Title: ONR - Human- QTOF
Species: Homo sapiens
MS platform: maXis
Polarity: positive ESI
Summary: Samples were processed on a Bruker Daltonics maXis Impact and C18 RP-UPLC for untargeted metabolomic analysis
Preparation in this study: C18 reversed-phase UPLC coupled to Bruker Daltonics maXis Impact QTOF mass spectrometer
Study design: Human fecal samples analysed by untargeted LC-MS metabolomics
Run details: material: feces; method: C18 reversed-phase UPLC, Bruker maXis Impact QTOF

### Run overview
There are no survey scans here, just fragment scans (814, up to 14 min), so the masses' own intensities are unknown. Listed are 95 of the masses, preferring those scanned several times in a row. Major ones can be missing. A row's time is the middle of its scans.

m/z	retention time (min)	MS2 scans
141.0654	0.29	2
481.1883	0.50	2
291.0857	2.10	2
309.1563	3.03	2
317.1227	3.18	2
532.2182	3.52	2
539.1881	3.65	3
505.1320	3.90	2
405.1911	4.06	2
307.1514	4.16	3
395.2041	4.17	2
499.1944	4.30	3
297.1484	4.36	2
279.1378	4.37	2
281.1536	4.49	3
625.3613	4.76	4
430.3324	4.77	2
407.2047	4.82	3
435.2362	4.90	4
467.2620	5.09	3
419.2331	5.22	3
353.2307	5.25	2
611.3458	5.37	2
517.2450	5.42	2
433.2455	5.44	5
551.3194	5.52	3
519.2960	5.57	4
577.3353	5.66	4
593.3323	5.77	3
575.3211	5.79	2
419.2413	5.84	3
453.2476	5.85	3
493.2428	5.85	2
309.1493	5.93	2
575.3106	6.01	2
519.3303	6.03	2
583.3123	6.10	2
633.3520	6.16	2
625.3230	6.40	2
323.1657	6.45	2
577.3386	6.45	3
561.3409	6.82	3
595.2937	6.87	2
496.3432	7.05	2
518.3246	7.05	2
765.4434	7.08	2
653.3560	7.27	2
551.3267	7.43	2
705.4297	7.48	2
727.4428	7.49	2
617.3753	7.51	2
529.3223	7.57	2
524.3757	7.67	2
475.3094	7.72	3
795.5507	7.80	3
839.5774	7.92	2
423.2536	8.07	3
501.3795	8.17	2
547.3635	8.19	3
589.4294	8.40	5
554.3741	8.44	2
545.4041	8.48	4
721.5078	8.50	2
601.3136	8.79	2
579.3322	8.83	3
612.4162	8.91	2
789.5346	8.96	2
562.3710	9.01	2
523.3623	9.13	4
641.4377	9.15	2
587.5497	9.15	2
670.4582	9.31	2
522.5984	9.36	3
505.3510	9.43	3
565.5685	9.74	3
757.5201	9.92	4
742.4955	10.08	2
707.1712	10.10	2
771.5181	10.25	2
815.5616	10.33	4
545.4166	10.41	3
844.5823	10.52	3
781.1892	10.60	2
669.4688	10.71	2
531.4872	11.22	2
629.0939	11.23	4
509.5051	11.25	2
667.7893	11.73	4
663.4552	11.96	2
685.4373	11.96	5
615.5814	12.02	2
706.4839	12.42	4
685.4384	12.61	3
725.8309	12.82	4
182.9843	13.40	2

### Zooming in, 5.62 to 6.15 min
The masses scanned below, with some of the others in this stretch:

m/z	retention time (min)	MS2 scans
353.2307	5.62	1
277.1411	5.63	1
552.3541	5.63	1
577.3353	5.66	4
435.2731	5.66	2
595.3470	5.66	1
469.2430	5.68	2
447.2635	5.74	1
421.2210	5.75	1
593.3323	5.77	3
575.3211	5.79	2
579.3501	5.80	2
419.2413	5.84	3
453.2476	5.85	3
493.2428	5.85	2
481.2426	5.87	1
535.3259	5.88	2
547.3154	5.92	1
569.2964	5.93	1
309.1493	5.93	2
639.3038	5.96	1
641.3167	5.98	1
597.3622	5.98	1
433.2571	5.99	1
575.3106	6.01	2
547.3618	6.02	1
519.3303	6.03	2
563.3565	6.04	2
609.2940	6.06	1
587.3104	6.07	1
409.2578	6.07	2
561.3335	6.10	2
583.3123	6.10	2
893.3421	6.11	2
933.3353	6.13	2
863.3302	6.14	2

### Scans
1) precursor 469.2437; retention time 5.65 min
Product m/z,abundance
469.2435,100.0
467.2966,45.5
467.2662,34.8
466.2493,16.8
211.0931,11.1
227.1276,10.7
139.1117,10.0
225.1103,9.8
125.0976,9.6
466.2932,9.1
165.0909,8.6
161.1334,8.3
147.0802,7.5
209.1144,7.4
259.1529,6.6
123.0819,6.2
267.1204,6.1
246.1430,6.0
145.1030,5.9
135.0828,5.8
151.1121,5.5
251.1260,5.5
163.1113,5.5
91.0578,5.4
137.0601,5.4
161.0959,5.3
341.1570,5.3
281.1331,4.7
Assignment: Composition C22H38NaO9+; not identified further. A better scan would help confirm this. Estimated probability 0.90.
Peak formulas, by exact mass:
- m/z 123.0819 C8H11O+
- m/z 125.0976 C8H13O+
- m/z 137.0601 C8H9O2+
- m/z 139.1117 C9H15O+
- m/z 145.1030 C11H13+
- m/z 147.0802 C10H11O+
- m/z 151.1121 C10H15O+
- m/z 161.0959 C11H13O+
- m/z 161.1334 C12H17+
- m/z 165.0909 C10H13O2+
- m/z 209.1144 C10H18NaO3+
- m/z 211.0931 C9H16NaO4+
- m/z 281.1331 C13H22NaO5+ (C9H16O4 lost)
- m/z 469.2435 precursor

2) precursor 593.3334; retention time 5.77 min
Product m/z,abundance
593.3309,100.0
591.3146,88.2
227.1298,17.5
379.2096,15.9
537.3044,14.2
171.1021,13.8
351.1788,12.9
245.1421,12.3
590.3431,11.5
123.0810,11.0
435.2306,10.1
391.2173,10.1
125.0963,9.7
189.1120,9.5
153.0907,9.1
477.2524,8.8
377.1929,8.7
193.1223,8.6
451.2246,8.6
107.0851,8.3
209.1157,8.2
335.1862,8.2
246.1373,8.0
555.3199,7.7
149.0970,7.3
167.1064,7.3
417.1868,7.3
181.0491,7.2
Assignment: Best ion formula, uncertain: C33H45N4O6+. A better scan would help confirm this. Estimated probability 0.69.
Peak formulas, by exact mass:
- m/z 107.0851 C8H11+
- m/z 123.0810 C8H11O+
- m/z 125.0963 C8H13O+
- m/z 149.0970 C10H13O+
- m/z 153.0907 C9H13O2+
- m/z 167.1064 C10H15O2+
- m/z 171.1021 C9H15O3+
- m/z 193.1223 C12H17O2+
- m/z 245.1421 C13H17N4O+
- m/z 377.1929 C21H29O6+
- m/z 391.2173 C23H27N4O2+
- m/z 417.1868 C30H25O2+
- m/z 537.3044 C30H41N4O5+ (C3H4O lost)
- m/z 555.3199 C30H43N4O6+ (C3H2 lost)
- m/z 593.3309 precursor
Chance of each structure for C33H44N4O6 [M+H]+:
- Urobilinogen, CCC1=C(C)C(Cc2[nH]c(Cc3[nH]c(CC4NC(=O)C(C)=C4CC)c(C)c3CCC(=O)O)c(CCC(=O)O)c2C)NC1=O: 0.39
- CCC1=C(C)C(Cc2[nH]c(Cc3[nH]c(CC4NC(=O)C(CC)=C4C)c(C)c3CCC(=O)O)c(CCC(=O)O)c2C)NC1=O: 0.04
- not listed: 0.57

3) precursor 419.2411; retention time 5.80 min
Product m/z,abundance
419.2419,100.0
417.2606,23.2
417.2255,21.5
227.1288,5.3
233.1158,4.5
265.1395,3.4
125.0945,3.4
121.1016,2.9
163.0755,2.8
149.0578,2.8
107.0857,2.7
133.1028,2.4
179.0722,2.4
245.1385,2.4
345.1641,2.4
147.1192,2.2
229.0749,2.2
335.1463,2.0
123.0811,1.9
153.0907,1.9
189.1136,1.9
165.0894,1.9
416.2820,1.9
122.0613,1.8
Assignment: Best ion formula, uncertain: C24H35O6+. A better scan would help confirm this.

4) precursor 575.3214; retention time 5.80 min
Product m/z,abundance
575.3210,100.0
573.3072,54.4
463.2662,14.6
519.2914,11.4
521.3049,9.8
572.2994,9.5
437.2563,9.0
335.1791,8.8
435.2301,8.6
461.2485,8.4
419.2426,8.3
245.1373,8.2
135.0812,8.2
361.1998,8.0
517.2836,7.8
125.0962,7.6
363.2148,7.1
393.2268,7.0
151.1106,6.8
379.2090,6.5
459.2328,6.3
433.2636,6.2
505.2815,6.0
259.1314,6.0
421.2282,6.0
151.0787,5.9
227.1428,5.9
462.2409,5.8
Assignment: Best ion formula, uncertain: C30H48NaO9+. A better scan would help confirm this. Estimated probability 0.77.
Peak formulas, by exact mass:
- m/z 125.0962 C8H13O+
- m/z 135.0812 C9H11O+
- m/z 433.2636 C25H37O6+ (C5H11NaO3 lost)
- m/z 459.2328 C24H36NaO7+ (C6H12O2 lost)
- m/z 521.3049 C27H46NaO8+ (C3H2O lost)
- m/z 575.3210 precursor

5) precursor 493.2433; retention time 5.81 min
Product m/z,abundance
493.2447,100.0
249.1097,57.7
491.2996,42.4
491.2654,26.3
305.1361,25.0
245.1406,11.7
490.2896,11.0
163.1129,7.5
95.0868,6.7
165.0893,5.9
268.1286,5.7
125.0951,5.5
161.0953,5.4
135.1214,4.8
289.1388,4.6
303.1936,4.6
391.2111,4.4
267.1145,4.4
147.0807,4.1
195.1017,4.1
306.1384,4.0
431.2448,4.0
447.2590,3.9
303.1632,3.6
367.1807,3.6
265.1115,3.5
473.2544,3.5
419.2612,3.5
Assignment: Likely formula C24H38O9 ([M+Na]+, ion C24H38NaO9+). A better scan would help confirm this. Estimated probability 0.74.
Peak formulas, by exact mass:
- m/z 95.0868 C7H11+
- m/z 147.0807 C10H11O+
- m/z 163.1129 C11H15O+
- m/z 195.1017 C11H15O3+
- m/z 245.1406 C12H21O5+
- m/z 289.1388 C15H22NaO4+
- m/z 431.2448 C23H36NaO6+ (CH2O3 lost)
- m/z 493.2447 precursor

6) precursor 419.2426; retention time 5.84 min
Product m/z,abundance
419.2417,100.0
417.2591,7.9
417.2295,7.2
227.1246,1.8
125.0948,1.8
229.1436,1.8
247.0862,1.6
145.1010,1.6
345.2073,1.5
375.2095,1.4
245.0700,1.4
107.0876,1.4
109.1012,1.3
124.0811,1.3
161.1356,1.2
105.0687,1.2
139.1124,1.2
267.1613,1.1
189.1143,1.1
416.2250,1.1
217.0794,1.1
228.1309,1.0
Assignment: Best ion formula, uncertain: C24H35O6+. A better scan would help confirm this.

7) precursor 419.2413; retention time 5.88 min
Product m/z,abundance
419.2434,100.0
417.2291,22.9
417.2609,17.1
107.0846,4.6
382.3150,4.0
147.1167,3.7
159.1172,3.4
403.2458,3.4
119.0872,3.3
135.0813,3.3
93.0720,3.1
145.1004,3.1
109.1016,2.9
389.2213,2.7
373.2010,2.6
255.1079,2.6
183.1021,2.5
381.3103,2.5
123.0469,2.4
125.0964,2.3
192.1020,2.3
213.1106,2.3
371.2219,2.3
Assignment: Best ion formula, uncertain: C24H35O6+. A better scan would help confirm this.

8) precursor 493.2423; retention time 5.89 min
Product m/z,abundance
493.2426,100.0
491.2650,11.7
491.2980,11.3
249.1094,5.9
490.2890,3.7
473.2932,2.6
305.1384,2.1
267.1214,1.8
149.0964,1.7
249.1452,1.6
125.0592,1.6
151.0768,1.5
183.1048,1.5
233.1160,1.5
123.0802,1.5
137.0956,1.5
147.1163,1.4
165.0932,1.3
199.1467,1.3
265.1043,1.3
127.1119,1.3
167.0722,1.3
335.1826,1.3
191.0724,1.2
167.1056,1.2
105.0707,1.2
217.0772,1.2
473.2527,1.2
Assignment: Best ion formula, uncertain: C24H38NaO9+. A better scan would help confirm this.

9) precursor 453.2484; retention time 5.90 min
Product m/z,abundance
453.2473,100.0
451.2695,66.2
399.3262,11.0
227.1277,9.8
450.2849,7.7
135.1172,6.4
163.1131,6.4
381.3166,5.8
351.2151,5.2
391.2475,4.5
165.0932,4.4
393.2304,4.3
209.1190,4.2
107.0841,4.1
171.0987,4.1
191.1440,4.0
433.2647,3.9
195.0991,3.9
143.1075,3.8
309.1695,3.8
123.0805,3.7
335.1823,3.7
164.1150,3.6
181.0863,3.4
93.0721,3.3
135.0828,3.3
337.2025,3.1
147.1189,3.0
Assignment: Best ion formula, uncertain: C24H37O8+. This ion alone may not settle the call.

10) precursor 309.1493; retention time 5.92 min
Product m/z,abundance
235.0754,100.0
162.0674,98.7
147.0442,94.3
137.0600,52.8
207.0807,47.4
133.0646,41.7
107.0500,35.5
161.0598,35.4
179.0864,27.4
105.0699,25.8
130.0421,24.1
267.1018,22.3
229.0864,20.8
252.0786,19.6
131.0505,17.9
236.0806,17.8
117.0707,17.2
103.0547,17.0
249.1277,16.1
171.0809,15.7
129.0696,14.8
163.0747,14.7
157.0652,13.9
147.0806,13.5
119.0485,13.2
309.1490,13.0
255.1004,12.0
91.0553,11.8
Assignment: Best ion formula, uncertain: C20H21O3+. Estimated probability 0.81.
Peak formulas, by exact mass:
- m/z 91.0553 C7H7+
- m/z 103.0547 C8H7+
- m/z 105.0699 C8H9+
- m/z 107.0500 C7H7O+
- m/z 117.0707 C9H9+ (C11H12O3 lost)
- m/z 119.0485 C8H7O+ (C12H14O2 lost)
- m/z 129.0696 C10H9+ (C10H12O3 lost)
- m/z 131.0505 C9H7O+ (C11H14O2 lost)
- m/z 133.0646 C9H9O+ (C11H12O2 lost)
- m/z 137.0600 C8H9O2+ (C12H12O lost)
- m/z 147.0442 C9H7O2+ (C11H14O lost)
- m/z 147.0806 C10H11O+ (C10H10O2 lost)
- m/z 157.0652 C11H9O+ (C9H12O2 lost)
- m/z 161.0598 C10H9O2+ (C10H12O lost)
- m/z 163.0747 C10H11O2+ (C10H10O lost)
- m/z 171.0809 C12H11O+ (C8H10O2 lost)
- m/z 179.0864 C14H11+ (C6H10O3 lost)
- m/z 207.0807 C15H11O+ (C5H10O2 lost)
- m/z 229.0864 C14H13O3+ (C6H8 lost)
- m/z 235.0754 C16H11O2+ (C4H10O lost)
- m/z 249.1277 C18H17O+ (C2H4O2 lost)
- m/z 255.1004 C16H15O3+ (C4H6 lost)
- m/z 267.1018 C17H15O3+ (C3H6 lost)
- m/z 309.1490 precursor

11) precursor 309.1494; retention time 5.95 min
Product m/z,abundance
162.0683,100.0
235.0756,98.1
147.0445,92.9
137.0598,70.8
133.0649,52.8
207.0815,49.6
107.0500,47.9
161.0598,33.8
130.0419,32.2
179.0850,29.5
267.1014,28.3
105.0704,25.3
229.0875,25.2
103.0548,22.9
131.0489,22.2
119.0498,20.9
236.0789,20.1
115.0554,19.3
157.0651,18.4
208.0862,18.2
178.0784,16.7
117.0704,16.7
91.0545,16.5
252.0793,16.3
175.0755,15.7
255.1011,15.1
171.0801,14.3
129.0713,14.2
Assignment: Best ion formula, uncertain: C20H21O3+. Estimated probability 0.81.
Peak formulas, by exact mass:
- m/z 91.0545 C7H7+
- m/z 103.0548 C8H7+
- m/z 105.0704 C8H9+
- m/z 107.0500 C7H7O+
- m/z 115.0554 C9H7+ (C11H14O3 lost)
- m/z 117.0704 C9H9+ (C11H12O3 lost)
- m/z 119.0498 C8H7O+ (C12H14O2 lost)
- m/z 129.0713 C10H9+ (C10H12O3 lost)
- m/z 131.0489 C9H7O+ (C11H14O2 lost)
- m/z 133.0649 C9H9O+ (C11H12O2 lost)
- m/z 137.0598 C8H9O2+ (C12H12O lost)
- m/z 147.0445 C9H7O2+ (C11H14O lost)
- m/z 157.0651 C11H9O+ (C9H12O2 lost)
- m/z 161.0598 C10H9O2+ (C10H12O lost)
- m/z 171.0801 C12H11O+ (C8H10O2 lost)
- m/z 175.0755 C11H11O2+ (C9H10O lost)
- m/z 179.0850 C14H11+ (C6H10O3 lost)
- m/z 207.0815 C15H11O+ (C5H10O2 lost)
- m/z 229.0875 C14H13O3+ (C6H8 lost)
- m/z 235.0756 C16H11O2+ (C4H10O lost)
- m/z 255.1011 C16H15O3+ (C4H6 lost)
- m/z 267.1014 C17H15O3+ (C3H6 lost)

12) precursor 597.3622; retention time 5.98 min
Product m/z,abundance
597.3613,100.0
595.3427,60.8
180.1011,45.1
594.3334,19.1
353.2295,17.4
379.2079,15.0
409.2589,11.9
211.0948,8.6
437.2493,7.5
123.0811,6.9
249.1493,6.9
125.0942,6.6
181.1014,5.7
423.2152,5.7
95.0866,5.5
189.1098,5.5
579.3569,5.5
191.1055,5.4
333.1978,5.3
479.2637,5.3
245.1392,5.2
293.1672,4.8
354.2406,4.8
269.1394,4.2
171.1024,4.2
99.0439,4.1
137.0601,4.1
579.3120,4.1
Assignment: Best ion formula, uncertain: C33H49N4O6+. A better scan would help confirm this. Estimated probability 0.76.
Peak formulas, by exact mass:
- m/z 95.0866 C7H11+
- m/z 99.0439 C5H7O2+
- m/z 123.0811 C8H11O+
- m/z 137.0601 C8H9O2+
- m/z 171.1024 C9H15O3+
- m/z 180.1011 C10H14NO2+
- m/z 181.1014 C14H13+
- m/z 191.1055 C12H15O2+
- m/z 249.1493 C15H21O3+
- m/z 293.1672 C19H21N2O+
- m/z 333.1978 C22H25N2O+
- m/z 353.2295 C20H33O5+
- m/z 379.2079 C21H31O6+
- m/z 423.2152 C26H31O5+ (C7H18N4O lost)
- m/z 437.2493 C31H33O2+
- m/z 479.2637 C27H35N4O4+ (C6H14O2 lost)
- m/z 579.3569 C33H47N4O5+ (H2O lost)
- m/z 597.3613 precursor

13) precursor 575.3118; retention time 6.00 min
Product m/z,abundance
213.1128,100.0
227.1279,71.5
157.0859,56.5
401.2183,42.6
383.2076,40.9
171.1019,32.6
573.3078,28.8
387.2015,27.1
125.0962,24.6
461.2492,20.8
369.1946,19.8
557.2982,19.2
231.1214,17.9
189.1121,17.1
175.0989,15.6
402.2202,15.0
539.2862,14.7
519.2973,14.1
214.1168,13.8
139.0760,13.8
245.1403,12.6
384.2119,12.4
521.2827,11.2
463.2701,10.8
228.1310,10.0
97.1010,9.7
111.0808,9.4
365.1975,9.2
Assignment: Best ion formula, uncertain: C28H47O12+.
Peak formulas, by exact mass:
- m/z 97.1010 C7H13+
- m/z 111.0808 C7H11O+
- m/z 125.0962 C8H13O+
- m/z 139.0760 C8H11O2+
- m/z 157.0859 C8H13O3+
- m/z 171.1019 C9H15O3+
- m/z 189.1121 C9H17O4+
- m/z 213.1128 C11H17O4+
- m/z 227.1279 C12H19O4+
- m/z 231.1214 C11H19O5+
- m/z 245.1403 C12H21O5+
- m/z 365.1975 C20H29O6+
- m/z 369.1946 C19H29O7+
- m/z 383.2076 C20H31O7+ (C8H16O5 lost)
- m/z 387.2015 C19H31O8+ (C9H16O4 lost)
- m/z 401.2183 C20H33O8+ (C8H14O4 lost)
- m/z 461.2492 C26H37O7+
- m/z 463.2701 C26H39O7+
- m/z 539.2862 C28H43O10+ (2 H2O lost)
- m/z 557.2982 C28H45O11+ (H2O lost)

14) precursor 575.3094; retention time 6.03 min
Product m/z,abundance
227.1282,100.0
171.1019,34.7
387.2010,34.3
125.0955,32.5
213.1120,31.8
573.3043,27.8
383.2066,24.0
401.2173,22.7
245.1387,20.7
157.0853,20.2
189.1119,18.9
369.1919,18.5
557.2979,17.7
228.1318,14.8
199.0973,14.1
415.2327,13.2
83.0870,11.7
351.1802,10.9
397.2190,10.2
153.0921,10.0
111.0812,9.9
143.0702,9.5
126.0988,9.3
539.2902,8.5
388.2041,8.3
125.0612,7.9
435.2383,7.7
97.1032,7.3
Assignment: Best ion formula, uncertain: C28H47O12+.
Peak formulas, by exact mass:
- m/z 83.0870 C6H11+
- m/z 111.0812 C7H11O+
- m/z 125.0612 C7H9O2+
- m/z 125.0955 C8H13O+
- m/z 143.0702 C7H11O3+
- m/z 153.0921 C9H13O2+
- m/z 157.0853 C8H13O3+
- m/z 171.1019 C9H15O3+
- m/z 189.1119 C9H17O4+
- m/z 199.0973 C10H15O4+
- m/z 213.1120 C11H17O4+
- m/z 227.1282 C12H19O4+
- m/z 245.1387 C12H21O5+
- m/z 351.1802 C19H27O6+
- m/z 369.1919 C19H29O7+
- m/z 383.2066 C20H31O7+ (C8H16O5 lost)
- m/z 387.2010 C19H31O8+ (C9H16O4 lost)
- m/z 397.2190 C21H33O7+ (C7H14O5 lost)
- m/z 401.2173 C20H33O8+ (C8H14O4 lost)
- m/z 415.2327 C21H35O8+ (C7H12O4 lost)
- m/z 539.2902 C28H43O10+ (2 H2O lost)
- m/z 557.2979 C28H45O11+ (H2O lost)

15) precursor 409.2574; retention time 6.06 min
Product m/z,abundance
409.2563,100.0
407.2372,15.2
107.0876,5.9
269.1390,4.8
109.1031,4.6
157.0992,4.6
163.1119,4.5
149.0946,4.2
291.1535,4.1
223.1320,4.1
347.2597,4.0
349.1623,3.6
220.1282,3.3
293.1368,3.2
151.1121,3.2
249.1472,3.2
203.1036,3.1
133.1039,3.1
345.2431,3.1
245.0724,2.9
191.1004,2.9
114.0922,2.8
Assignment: Best ion formula, uncertain: C21H38NaO6+. A better scan would help confirm this. Estimated probability 0.71.
Peak formulas, by exact mass:
- m/z 109.1031 C8H13+
- m/z 151.1121 C10H15O+
- m/z 163.1119 C11H15O+
- m/z 203.1036 C11H16NaO2+
- m/z 249.1472 C13H22NaO3+ (C8H16O3 lost)
- m/z 291.1535 C15H24NaO4+ (C6H14O2 lost)
- m/z 293.1368 C14H22NaO5+ (C7H16O lost)
- m/z 345.2431 C20H34NaO3+ (CH2O2 + H2O lost)
- m/z 347.2597 C20H36NaO3+ (CH2O3 lost)
- m/z 409.2563 precursor

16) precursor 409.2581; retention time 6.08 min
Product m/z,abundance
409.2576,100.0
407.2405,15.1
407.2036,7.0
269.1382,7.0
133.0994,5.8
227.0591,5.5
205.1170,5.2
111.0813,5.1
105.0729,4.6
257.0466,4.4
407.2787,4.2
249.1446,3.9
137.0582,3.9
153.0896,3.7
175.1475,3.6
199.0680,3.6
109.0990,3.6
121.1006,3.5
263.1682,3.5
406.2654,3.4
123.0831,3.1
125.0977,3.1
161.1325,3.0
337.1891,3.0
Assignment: Best ion formula, uncertain: C21H38NaO6+. A better scan would help confirm this.

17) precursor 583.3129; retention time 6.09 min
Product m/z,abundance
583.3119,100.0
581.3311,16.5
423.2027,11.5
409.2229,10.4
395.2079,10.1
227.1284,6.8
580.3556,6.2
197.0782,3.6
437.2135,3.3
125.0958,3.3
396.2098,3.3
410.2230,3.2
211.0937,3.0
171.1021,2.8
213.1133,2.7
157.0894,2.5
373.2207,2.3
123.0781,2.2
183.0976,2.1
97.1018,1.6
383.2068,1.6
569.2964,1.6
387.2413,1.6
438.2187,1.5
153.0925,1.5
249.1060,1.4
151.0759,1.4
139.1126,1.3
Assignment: Likely formula C28H48O11 ([M+Na]+, ion C28H48NaO11+). A better scan would help confirm this. Estimated probability 0.82.
Peak formulas, by exact mass:
- m/z 97.1018 C7H13+
- m/z 123.0781 C6H12NaO+
- m/z 125.0958 C8H13O+
- m/z 139.1126 C9H15O+
- m/z 151.0759 C9H11O2+
- m/z 153.0925 C9H13O2+
- m/z 171.1021 C9H15O3+
- m/z 183.0976 C8H16NaO3+
- m/z 197.0782 C8H14NaO4+
- m/z 211.0937 C9H16NaO4+
- m/z 213.1133 C11H17O4+
- m/z 227.1284 C12H19O4+
- m/z 387.2413 C20H35O7+ (C8H13NaO4 lost)
- m/z 423.2027 C20H32NaO8+ (C8H16O3 lost)
- m/z 437.2135 C21H34NaO8+ (C7H14O3 lost)
- m/z 569.2964 C27H46NaO11+ (CH2 lost)
- m/z 583.3119 precursor

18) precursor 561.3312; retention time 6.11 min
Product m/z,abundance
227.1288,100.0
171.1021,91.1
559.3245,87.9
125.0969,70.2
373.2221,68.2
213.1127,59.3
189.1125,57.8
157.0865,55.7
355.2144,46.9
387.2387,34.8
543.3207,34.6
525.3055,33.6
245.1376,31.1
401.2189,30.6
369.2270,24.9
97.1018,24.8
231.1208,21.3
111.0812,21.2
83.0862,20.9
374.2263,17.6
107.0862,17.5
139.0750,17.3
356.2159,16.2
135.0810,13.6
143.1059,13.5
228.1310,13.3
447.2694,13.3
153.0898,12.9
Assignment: Appears at about the same time as scan 17, and together they fit one molecule, C28H48O11, as [M+Na]+ there and [M+H]+ here. The ion is then C28H49O11+.
Peak formulas, by exact mass:
- m/z 83.0862 C6H11+
- m/z 97.1018 C7H13+
- m/z 107.0862 C8H11+
- m/z 111.0812 C7H11O+
- m/z 125.0969 C8H13O+
- m/z 135.0810 C9H11O+
- m/z 139.0750 C8H11O2+
- m/z 143.1059 C8H15O2+
- m/z 153.0898 C9H13O2+
- m/z 157.0865 C8H13O3+
- m/z 171.1021 C9H15O3+
- m/z 189.1125 C9H17O4+
- m/z 213.1127 C11H17O4+
- m/z 227.1288 C12H19O4+
- m/z 231.1208 C11H19O5+
- m/z 245.1376 C12H21O5+
- m/z 355.2144 C19H31O6+
- m/z 369.2270 C20H33O6+ (C8H16O5 lost)
- m/z 373.2221 C19H33O7+ (C9H16O4 lost)
- m/z 387.2387 C20H35O7+ (C8H14O4 lost)
- m/z 401.2189 C20H33O8+ (C8H16O3 lost)
- m/z 447.2694 C26H39O6+
- m/z 525.3055 C28H45O9+ (2 H2O lost)
- m/z 543.3207 C28H47O10+ (H2O lost)

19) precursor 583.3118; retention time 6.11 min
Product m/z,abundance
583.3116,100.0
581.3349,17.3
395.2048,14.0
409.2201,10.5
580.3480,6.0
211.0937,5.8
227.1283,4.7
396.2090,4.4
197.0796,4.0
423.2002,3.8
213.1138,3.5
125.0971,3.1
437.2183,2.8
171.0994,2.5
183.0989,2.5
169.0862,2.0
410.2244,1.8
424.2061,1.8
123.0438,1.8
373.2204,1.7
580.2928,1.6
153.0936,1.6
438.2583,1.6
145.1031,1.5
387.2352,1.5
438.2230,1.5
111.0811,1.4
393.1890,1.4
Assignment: Best ion formula, uncertain: C28H48NaO11+. A better scan would help confirm this. Estimated probability 0.88.
Peak formulas, by exact mass:
- m/z 111.0811 C7H11O+
- m/z 123.0438 C7H7O2+
- m/z 125.0971 C8H13O+
- m/z 145.1031 C11H13+
- m/z 169.0862 C9H13O3+
- m/z 171.0994 C7H16NaO3+
- m/z 183.0989 C8H16NaO3+
- m/z 211.0937 C9H16NaO4+
- m/z 213.1138 C11H17O4+
- m/z 227.1283 C12H19O4+
- m/z 393.1890 C19H30NaO7+ (C9H18O4 lost)
- m/z 423.2002 C20H32NaO8+ (C8H16O3 lost)
- m/z 437.2183 C21H34NaO8+ (C7H14O3 lost)
- m/z 583.3116 precursor

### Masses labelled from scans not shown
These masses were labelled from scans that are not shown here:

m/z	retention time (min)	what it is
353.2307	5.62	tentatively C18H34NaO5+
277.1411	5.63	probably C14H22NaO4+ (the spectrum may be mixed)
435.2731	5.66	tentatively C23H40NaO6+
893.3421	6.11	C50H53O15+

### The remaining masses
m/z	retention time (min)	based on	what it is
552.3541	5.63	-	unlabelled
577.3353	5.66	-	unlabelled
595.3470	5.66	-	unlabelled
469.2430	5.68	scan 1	probably C22H38NaO9+
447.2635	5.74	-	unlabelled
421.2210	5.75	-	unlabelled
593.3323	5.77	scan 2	tentatively C33H45N4O6+
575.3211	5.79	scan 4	tentatively C30H48NaO9+
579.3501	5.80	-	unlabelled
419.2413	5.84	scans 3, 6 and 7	tentatively C24H35O6+
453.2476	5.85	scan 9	tentatively C24H37O8+
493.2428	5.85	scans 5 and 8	probably C24H38O9 [M+Na]+
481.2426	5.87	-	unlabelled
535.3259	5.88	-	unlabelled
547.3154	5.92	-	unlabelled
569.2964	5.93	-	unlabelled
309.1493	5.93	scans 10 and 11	tentatively C20H21O3+
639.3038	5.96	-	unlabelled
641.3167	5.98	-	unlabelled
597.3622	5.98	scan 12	tentatively C33H49N4O6+
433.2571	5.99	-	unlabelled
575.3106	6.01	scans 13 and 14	tentatively C28H47O12+
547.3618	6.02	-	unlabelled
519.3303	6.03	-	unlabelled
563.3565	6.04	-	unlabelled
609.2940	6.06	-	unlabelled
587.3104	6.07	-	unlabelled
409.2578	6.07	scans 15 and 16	tentatively C21H38NaO6+
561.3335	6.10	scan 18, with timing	probably [M+H]+ of the molecule that gives 583.3123 (C28H48O11)
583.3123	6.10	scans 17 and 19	probably C28H48O11 [M+Na]+
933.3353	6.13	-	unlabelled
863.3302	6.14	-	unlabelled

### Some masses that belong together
- At 6.10 min, 2 masses probably come from one molecule, C28H48O11: 583.3123 [M+Na]+ and 561.3335 [M+H]+.